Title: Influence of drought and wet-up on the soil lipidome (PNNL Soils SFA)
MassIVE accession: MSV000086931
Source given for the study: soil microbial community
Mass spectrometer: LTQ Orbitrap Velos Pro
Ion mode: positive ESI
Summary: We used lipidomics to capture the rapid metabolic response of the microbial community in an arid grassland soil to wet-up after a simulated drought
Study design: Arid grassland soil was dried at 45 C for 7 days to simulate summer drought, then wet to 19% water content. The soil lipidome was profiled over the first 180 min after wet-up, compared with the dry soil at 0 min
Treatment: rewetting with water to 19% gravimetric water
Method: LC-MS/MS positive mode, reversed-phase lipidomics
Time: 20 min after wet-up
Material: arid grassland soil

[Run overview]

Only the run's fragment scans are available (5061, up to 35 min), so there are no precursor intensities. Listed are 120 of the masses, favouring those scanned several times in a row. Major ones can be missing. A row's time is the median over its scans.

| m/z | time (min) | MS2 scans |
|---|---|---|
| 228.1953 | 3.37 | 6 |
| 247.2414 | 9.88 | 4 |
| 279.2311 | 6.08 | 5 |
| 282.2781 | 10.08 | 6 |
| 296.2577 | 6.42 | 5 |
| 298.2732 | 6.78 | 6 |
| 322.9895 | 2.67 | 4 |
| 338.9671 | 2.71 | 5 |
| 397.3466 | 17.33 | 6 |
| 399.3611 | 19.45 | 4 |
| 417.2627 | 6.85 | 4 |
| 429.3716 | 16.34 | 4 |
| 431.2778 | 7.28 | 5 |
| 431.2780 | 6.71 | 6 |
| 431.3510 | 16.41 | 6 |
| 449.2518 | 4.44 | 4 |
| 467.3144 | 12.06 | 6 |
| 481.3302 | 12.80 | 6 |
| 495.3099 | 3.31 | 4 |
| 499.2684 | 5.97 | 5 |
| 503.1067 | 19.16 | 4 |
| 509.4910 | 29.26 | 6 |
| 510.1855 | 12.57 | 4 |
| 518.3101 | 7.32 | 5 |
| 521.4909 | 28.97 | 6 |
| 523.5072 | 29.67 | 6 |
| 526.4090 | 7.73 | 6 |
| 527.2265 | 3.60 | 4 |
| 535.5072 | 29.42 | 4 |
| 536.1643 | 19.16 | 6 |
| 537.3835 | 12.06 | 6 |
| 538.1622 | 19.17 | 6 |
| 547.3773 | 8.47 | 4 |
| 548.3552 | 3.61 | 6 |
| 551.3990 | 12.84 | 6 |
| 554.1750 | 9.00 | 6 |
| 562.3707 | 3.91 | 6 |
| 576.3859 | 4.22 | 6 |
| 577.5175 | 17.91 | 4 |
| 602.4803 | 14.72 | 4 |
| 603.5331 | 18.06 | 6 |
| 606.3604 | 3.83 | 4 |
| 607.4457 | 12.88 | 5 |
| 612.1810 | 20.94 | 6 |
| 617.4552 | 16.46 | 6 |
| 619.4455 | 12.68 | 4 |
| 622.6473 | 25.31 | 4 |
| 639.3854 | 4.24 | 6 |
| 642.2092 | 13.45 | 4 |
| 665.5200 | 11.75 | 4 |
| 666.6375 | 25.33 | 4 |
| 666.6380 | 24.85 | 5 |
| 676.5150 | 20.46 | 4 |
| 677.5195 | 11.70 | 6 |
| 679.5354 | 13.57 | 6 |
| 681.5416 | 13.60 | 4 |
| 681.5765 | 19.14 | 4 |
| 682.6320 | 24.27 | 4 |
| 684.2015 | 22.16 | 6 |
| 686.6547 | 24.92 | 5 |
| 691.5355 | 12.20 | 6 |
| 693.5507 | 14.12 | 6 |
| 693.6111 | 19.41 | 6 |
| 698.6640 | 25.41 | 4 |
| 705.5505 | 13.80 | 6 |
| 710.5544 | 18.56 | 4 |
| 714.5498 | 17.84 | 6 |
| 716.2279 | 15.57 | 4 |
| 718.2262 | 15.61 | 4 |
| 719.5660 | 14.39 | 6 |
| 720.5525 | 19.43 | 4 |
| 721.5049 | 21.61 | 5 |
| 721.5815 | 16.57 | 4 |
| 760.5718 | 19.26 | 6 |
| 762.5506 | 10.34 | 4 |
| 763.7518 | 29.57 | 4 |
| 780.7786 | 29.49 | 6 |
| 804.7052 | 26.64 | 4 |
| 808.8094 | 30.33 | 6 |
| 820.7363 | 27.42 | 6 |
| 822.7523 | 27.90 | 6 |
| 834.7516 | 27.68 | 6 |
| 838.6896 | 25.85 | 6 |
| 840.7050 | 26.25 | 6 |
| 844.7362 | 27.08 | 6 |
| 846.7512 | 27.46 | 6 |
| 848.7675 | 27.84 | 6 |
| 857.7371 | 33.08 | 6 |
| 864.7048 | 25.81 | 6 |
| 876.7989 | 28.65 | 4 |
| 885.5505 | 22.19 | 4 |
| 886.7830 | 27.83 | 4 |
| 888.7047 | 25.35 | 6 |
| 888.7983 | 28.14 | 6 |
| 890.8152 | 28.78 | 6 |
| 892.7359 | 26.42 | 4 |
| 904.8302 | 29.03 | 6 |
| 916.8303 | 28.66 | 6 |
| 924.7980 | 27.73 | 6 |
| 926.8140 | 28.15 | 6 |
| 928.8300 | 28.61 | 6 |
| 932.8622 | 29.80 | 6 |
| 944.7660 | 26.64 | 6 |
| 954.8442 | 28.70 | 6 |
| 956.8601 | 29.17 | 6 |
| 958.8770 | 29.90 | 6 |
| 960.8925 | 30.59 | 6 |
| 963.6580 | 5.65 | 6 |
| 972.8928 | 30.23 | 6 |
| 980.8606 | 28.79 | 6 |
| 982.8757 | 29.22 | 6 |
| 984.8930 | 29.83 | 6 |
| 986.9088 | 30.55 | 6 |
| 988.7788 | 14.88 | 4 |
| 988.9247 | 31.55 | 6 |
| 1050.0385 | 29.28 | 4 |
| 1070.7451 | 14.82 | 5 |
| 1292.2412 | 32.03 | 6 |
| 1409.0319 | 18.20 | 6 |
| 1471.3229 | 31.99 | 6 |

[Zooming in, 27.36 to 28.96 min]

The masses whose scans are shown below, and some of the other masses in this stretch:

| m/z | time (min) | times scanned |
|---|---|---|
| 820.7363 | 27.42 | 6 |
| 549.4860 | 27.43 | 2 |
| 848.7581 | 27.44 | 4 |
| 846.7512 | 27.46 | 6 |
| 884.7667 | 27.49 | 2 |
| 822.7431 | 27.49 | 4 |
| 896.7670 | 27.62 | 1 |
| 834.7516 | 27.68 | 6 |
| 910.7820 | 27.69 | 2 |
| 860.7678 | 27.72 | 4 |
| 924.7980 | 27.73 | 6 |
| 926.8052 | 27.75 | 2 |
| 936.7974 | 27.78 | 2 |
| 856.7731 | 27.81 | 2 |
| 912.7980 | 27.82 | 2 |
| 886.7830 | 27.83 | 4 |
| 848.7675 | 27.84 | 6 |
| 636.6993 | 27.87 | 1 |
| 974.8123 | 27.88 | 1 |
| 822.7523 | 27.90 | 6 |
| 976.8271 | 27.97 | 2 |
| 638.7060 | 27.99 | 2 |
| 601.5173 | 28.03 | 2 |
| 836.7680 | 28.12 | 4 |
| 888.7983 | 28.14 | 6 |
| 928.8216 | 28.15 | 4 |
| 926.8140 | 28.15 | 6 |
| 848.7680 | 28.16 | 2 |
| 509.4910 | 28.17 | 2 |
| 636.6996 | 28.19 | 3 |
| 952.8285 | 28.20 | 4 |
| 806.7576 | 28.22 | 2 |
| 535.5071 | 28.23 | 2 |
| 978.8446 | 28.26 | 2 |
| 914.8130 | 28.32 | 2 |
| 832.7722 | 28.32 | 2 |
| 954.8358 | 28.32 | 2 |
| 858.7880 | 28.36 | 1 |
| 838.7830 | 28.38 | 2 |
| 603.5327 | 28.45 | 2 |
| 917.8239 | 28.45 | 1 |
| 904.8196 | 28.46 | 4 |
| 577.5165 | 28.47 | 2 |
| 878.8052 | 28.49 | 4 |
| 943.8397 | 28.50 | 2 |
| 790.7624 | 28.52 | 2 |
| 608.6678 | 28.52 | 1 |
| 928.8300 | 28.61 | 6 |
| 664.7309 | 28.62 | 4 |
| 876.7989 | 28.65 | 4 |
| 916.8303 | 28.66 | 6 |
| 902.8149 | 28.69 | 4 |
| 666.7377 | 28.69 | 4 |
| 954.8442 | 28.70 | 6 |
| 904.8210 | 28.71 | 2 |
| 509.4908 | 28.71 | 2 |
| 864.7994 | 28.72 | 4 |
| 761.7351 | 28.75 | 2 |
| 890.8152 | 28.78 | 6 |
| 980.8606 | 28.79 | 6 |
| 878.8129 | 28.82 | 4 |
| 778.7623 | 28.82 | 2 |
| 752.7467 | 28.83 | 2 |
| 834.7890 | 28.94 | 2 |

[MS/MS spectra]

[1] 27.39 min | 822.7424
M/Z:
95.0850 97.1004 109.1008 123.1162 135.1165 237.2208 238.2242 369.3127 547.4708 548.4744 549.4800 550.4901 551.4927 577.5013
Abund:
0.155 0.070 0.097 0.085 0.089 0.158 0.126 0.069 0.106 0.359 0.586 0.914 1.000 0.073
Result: Tentative composition C51H98NO6+. What was isolated is the M+2 isotope of that ion.

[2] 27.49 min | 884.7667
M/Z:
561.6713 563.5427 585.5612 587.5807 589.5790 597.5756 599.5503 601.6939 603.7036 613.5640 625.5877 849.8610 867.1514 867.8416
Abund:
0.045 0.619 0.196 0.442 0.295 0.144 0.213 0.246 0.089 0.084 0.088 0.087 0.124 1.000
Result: Tentative composition C56H102NO6+.

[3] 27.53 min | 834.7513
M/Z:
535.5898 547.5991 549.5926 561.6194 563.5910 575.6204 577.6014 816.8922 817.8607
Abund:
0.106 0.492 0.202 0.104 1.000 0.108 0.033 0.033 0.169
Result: Tentative composition C52H100NO6+. This scan alone may not settle the call. Some main peaks are unassigned, so the spectrum may be mixed.

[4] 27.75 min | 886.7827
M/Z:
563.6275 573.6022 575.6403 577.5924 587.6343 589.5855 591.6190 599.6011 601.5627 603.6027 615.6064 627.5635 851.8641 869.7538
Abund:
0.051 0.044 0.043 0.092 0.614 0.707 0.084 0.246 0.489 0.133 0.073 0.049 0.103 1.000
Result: Ion formula C56H104NO6+; adduct and structure open. Class: Glycerolipids.
Assigned peaks:
- 869.7538 C56H101O6+ (NH3 lost)
- 615.6064 C42H79O2+
- 577.5924 C39H77O2+

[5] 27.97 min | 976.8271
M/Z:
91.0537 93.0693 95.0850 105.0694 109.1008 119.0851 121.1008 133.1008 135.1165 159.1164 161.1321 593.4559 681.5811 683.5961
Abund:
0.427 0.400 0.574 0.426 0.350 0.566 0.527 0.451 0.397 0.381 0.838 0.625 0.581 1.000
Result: [M+NH4]+ of TG 60:8, C63H106O6 (rule-based lipid annotation).
Assigned peaks:
- 683.5961 C45H79O4+
- 681.5811 C45H77O4+
- 593.4559 C39H61O4+
- 161.1321 C12H17+
- 159.1164 C12H15+
- 135.1165 C10H15+
- 133.1008 C10H13+
- 121.1008 C9H13+
- 119.0851 C9H11+
- 109.1008 C8H13+
- 105.0694 C8H9+
- 95.0850 C7H11+
- 93.0693 C7H9+
- 91.0537 C7H7+

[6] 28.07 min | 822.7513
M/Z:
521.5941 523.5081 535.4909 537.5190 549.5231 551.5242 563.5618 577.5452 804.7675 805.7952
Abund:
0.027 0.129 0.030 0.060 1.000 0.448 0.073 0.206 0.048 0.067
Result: Ion formula C51H100NO6+; adduct and structure open. Class: Glycerolipids.
Assigned peaks:
- 549.5231 C36H69O3+
- 523.5081 C34H67O3+

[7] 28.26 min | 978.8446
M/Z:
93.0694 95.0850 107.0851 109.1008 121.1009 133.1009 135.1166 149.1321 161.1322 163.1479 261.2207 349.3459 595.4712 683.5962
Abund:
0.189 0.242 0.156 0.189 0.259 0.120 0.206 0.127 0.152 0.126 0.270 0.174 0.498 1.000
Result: Lipid: TG 60:7 (C63H108O6, [M+NH4]+).
Assigned peaks:
- 683.5962 C45H79O4+
- 595.4712 C39H63O4+
- 349.3459 C24H45O+
- 261.2207 C18H29O+
- 163.1479 C12H19+
- 161.1322 C12H17+
- 149.1321 C11H17+
- 135.1166 C10H15+
- 133.1009 C10H13+
- 121.1009 C9H13+
- 109.1008 C8H13+
- 107.0851 C8H11+
- 95.0850 C7H11+
- 93.0694 C7H9+

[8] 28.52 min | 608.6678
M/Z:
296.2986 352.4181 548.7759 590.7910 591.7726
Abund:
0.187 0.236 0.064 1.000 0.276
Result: Reads as inorganic or metal-containing ion. This scan alone may not settle the call.

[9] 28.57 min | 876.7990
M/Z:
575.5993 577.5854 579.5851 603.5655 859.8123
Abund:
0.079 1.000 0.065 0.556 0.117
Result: Tentative composition C55H106NO6+. Some main peaks are unassigned, so the spectrum may be mixed.

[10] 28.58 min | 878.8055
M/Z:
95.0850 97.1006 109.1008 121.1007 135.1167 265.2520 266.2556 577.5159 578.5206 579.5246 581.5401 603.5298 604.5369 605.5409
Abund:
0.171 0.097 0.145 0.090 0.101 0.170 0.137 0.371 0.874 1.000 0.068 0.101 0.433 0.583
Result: Tentative composition C55H106NO6+. What was isolated is the M+2 isotope of that ion.

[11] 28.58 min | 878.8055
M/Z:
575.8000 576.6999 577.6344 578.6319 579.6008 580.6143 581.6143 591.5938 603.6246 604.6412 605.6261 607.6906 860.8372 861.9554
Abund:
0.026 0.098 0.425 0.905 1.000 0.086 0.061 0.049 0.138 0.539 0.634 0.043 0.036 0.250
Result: Ion formula C55H106NO6+; adduct and structure open. What was isolated is the M+2 isotope of that ion.

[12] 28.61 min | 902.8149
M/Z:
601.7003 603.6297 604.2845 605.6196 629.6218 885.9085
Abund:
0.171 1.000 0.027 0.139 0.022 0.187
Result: Ion formula C57H108NO6+; adduct and structure open.
Assigned peaks:
- 605.6196 C41H81O2+

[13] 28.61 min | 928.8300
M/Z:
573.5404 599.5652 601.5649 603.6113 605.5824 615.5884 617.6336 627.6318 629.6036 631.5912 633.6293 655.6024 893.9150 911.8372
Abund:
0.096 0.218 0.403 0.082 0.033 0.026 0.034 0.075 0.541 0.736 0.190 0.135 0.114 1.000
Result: Tentative composition C59H110NO6+. This scan alone may not settle the call.

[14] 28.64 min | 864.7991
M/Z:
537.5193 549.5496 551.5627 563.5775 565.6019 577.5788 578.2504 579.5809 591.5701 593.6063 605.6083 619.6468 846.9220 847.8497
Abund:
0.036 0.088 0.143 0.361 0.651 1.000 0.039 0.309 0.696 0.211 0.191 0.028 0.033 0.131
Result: Tentative composition C54H106NO6+.
Assigned peaks:
- 591.5701 C39H75O3+

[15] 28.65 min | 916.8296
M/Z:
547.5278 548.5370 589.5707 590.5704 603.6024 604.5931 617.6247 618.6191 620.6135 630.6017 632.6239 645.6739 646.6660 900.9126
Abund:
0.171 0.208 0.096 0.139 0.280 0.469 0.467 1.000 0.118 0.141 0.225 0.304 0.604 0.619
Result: Tentative composition C58H110NO6+.

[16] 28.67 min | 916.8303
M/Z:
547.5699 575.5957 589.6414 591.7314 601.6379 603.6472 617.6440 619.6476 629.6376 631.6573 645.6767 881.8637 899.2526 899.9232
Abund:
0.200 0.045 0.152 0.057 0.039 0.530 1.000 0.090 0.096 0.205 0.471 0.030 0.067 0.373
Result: Ion formula C58H110NO6+; adduct and structure open. Class: Glycerolipids. This scan alone may not settle the call.

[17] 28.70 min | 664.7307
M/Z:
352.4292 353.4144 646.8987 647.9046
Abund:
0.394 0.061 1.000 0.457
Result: Reads as inorganic or metal-containing ion.

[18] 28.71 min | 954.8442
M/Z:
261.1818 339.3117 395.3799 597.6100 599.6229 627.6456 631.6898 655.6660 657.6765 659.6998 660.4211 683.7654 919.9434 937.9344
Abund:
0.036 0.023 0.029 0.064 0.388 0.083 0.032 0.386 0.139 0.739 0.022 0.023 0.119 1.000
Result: Tentative composition C61H112NO6+.

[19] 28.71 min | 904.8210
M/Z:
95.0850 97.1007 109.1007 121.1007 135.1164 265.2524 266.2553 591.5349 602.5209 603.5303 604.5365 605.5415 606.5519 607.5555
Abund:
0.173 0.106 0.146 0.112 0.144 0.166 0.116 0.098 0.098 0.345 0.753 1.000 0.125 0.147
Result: Tentative composition C57H108NO6+. What was isolated is the M+2 isotope of that ion.

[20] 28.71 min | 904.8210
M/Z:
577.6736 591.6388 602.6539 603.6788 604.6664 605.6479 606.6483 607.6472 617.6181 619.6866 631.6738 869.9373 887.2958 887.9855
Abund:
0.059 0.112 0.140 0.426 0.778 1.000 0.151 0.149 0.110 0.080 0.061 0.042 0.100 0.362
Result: Tentative composition C57H108NO6+. What was isolated is the M+2 isotope of that ion.

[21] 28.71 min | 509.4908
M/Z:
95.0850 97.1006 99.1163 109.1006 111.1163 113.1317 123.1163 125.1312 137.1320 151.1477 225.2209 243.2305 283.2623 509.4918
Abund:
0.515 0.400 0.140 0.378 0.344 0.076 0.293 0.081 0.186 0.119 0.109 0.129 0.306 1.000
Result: Tentative composition C33H65O3+.
Assigned peaks:
- 509.4918 C33H65O3+ (precursor)
- 283.2623 C18H35O2+
- 243.2305 C15H31O2+
- 225.2209 C15H29O+
- 151.1477 C11H19+
- 137.1320 C10H17+
- 125.1312 C9H17+
- 123.1163 C9H15+
- 113.1317 C8H17+
- 111.1163 C8H15+
- 109.1006 C8H13+
- 99.1163 C7H15+
- 97.1006 C7H13+
- 95.0850 C7H11+

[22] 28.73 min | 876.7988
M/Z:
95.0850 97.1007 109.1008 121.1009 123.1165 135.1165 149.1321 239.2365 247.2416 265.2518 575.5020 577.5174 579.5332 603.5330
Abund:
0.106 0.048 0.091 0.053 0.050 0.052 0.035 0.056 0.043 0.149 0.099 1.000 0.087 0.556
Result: [M+NH4]+ of TG 52:2, C55H102O6 (rule-based lipid annotation).
Assigned peaks:
- 603.5330 C39H71O4+
- 579.5332 C37H71O4+
- 577.5174 C37H69O4+
- 575.5020 C37H67O4+
- 265.2518 C18H33O+
- 247.2416 C18H31+
- 239.2365 C16H31O+
- 135.1165 C10H15+
- 123.1165 C9H15+
- 121.1009 C9H13+
- 109.1008 C8H13+
- 97.1007 C7H13+
- 95.0850 C7H11+

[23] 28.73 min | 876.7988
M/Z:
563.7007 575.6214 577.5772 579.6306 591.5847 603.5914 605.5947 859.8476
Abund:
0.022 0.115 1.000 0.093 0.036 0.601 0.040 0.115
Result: Tentative composition C55H106NO6+. This scan alone may not settle the call.

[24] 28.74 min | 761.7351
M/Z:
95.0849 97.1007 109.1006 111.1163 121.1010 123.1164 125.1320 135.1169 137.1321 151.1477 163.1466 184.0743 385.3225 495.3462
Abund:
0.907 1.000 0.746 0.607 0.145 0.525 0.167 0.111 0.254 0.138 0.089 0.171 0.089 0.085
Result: Tentative composition C50H97O4+.
Assigned peaks:
- 151.1477 C11H19+
- 137.1321 C10H17+
- 135.1169 C10H15+
- 125.1320 C9H17+
- 123.1164 C9H15+
- 121.1010 C9H13+
- 111.1163 C8H15+
- 109.1006 C8H13+
- 97.1007 C7H13+
- 95.0849 C7H11+

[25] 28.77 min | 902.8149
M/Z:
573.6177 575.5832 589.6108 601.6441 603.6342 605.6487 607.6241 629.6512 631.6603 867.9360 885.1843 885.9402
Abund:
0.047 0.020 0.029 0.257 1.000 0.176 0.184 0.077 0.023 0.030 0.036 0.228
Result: Ion formula C57H108NO6+; adduct and structure open.

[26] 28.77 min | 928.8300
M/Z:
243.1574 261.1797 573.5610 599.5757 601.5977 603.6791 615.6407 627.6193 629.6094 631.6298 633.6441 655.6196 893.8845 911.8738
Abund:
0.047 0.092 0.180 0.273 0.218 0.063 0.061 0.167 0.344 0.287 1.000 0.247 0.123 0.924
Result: Tentative composition C59H110NO6+.

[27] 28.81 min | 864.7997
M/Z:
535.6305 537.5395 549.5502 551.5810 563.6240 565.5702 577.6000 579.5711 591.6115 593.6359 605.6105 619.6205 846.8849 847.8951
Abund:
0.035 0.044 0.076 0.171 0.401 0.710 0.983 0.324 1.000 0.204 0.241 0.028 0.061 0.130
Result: Tentative composition C54H106NO6+. This scan alone may not settle the call.

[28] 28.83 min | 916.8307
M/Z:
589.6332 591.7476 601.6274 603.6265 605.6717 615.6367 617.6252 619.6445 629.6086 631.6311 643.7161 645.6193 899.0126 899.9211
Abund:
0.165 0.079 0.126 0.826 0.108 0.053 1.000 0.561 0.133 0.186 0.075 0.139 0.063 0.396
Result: Tentative composition C58H110NO6+.

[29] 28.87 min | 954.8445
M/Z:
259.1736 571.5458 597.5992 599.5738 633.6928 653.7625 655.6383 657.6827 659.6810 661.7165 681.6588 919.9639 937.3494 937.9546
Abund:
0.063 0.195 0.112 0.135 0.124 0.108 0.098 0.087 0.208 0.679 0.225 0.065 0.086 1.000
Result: Tentative composition C61H112NO6+.

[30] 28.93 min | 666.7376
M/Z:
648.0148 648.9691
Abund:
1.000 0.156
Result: Reads as inorganic or metal-containing ion. This scan alone may not settle the call.

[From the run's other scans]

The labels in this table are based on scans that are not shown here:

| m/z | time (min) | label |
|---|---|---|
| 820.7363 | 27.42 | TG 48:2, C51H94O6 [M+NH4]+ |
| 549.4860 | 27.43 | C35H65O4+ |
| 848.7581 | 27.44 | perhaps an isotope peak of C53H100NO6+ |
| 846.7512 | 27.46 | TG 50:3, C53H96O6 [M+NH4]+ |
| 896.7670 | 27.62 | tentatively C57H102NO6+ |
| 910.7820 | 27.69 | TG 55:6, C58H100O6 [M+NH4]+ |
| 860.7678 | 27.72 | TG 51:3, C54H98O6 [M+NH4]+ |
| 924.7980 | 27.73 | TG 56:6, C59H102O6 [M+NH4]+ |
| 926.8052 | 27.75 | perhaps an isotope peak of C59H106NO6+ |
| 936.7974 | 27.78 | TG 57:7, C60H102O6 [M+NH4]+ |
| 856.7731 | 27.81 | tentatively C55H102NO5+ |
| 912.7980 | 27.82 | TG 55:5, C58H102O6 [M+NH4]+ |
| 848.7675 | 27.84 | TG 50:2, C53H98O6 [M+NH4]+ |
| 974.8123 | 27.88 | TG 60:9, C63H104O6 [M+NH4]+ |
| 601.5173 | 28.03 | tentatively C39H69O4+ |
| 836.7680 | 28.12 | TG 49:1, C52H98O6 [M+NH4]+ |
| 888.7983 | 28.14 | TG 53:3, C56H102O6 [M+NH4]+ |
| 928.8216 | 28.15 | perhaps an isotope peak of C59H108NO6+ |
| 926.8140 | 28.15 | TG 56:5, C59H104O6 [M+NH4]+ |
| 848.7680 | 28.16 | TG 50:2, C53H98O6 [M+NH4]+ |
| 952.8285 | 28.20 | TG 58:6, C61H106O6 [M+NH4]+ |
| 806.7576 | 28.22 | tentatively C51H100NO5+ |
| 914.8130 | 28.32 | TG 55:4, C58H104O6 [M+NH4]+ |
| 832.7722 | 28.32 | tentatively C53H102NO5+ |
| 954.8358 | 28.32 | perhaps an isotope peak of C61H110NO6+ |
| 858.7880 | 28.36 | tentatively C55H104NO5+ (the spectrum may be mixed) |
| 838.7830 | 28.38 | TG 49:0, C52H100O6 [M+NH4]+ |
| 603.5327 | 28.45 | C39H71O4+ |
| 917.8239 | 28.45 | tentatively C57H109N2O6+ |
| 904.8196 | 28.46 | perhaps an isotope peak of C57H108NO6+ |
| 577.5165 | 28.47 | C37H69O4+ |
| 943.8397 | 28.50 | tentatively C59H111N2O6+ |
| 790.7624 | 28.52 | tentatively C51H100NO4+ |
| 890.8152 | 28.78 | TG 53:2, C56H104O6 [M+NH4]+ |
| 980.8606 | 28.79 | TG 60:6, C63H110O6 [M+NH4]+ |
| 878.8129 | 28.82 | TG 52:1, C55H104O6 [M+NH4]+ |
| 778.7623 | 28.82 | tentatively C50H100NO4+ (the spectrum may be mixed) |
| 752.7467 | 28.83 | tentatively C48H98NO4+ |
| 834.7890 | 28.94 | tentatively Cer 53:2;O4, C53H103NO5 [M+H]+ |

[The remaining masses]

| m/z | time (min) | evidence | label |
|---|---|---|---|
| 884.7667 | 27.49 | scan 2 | tentatively C56H102NO6+ |
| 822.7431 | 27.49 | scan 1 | perhaps an isotope peak of C51H98NO6+ |
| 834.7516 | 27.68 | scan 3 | tentatively C52H100NO6+ (the spectrum may be mixed) |
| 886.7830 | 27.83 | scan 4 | C56H104NO6+ |
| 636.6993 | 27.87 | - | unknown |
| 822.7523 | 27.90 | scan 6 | C51H100NO6+ |
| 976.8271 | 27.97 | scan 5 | TG 60:8, C63H106O6 [M+NH4]+ |
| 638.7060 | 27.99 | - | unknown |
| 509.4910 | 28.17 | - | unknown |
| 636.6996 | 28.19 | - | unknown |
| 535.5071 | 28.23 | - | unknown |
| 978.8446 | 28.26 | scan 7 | TG 60:7, C63H108O6 [M+NH4]+ |
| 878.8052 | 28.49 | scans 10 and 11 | perhaps an isotope peak of C55H106NO6+ |
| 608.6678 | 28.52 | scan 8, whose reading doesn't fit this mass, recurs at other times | unknown (perhaps background, or a peak's tail) |
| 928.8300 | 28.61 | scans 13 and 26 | tentatively C59H110NO6+ |
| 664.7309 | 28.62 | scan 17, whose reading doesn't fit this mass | unknown |
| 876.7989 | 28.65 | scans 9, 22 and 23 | TG 52:2, C55H102O6 [M+NH4]+ |
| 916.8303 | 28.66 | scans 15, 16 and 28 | tentatively C58H110NO6+ |
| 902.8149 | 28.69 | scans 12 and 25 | C57H108NO6+ |
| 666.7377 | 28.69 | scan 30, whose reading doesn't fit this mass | unknown |
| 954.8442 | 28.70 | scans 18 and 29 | tentatively C61H112NO6+ |
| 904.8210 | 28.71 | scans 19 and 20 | perhaps an isotope peak of C57H108NO6+ |
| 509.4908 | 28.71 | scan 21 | tentatively C33H65O3+ |
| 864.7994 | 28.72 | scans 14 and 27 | tentatively C54H106NO6+ |
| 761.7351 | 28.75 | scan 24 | tentatively C50H97O4+ |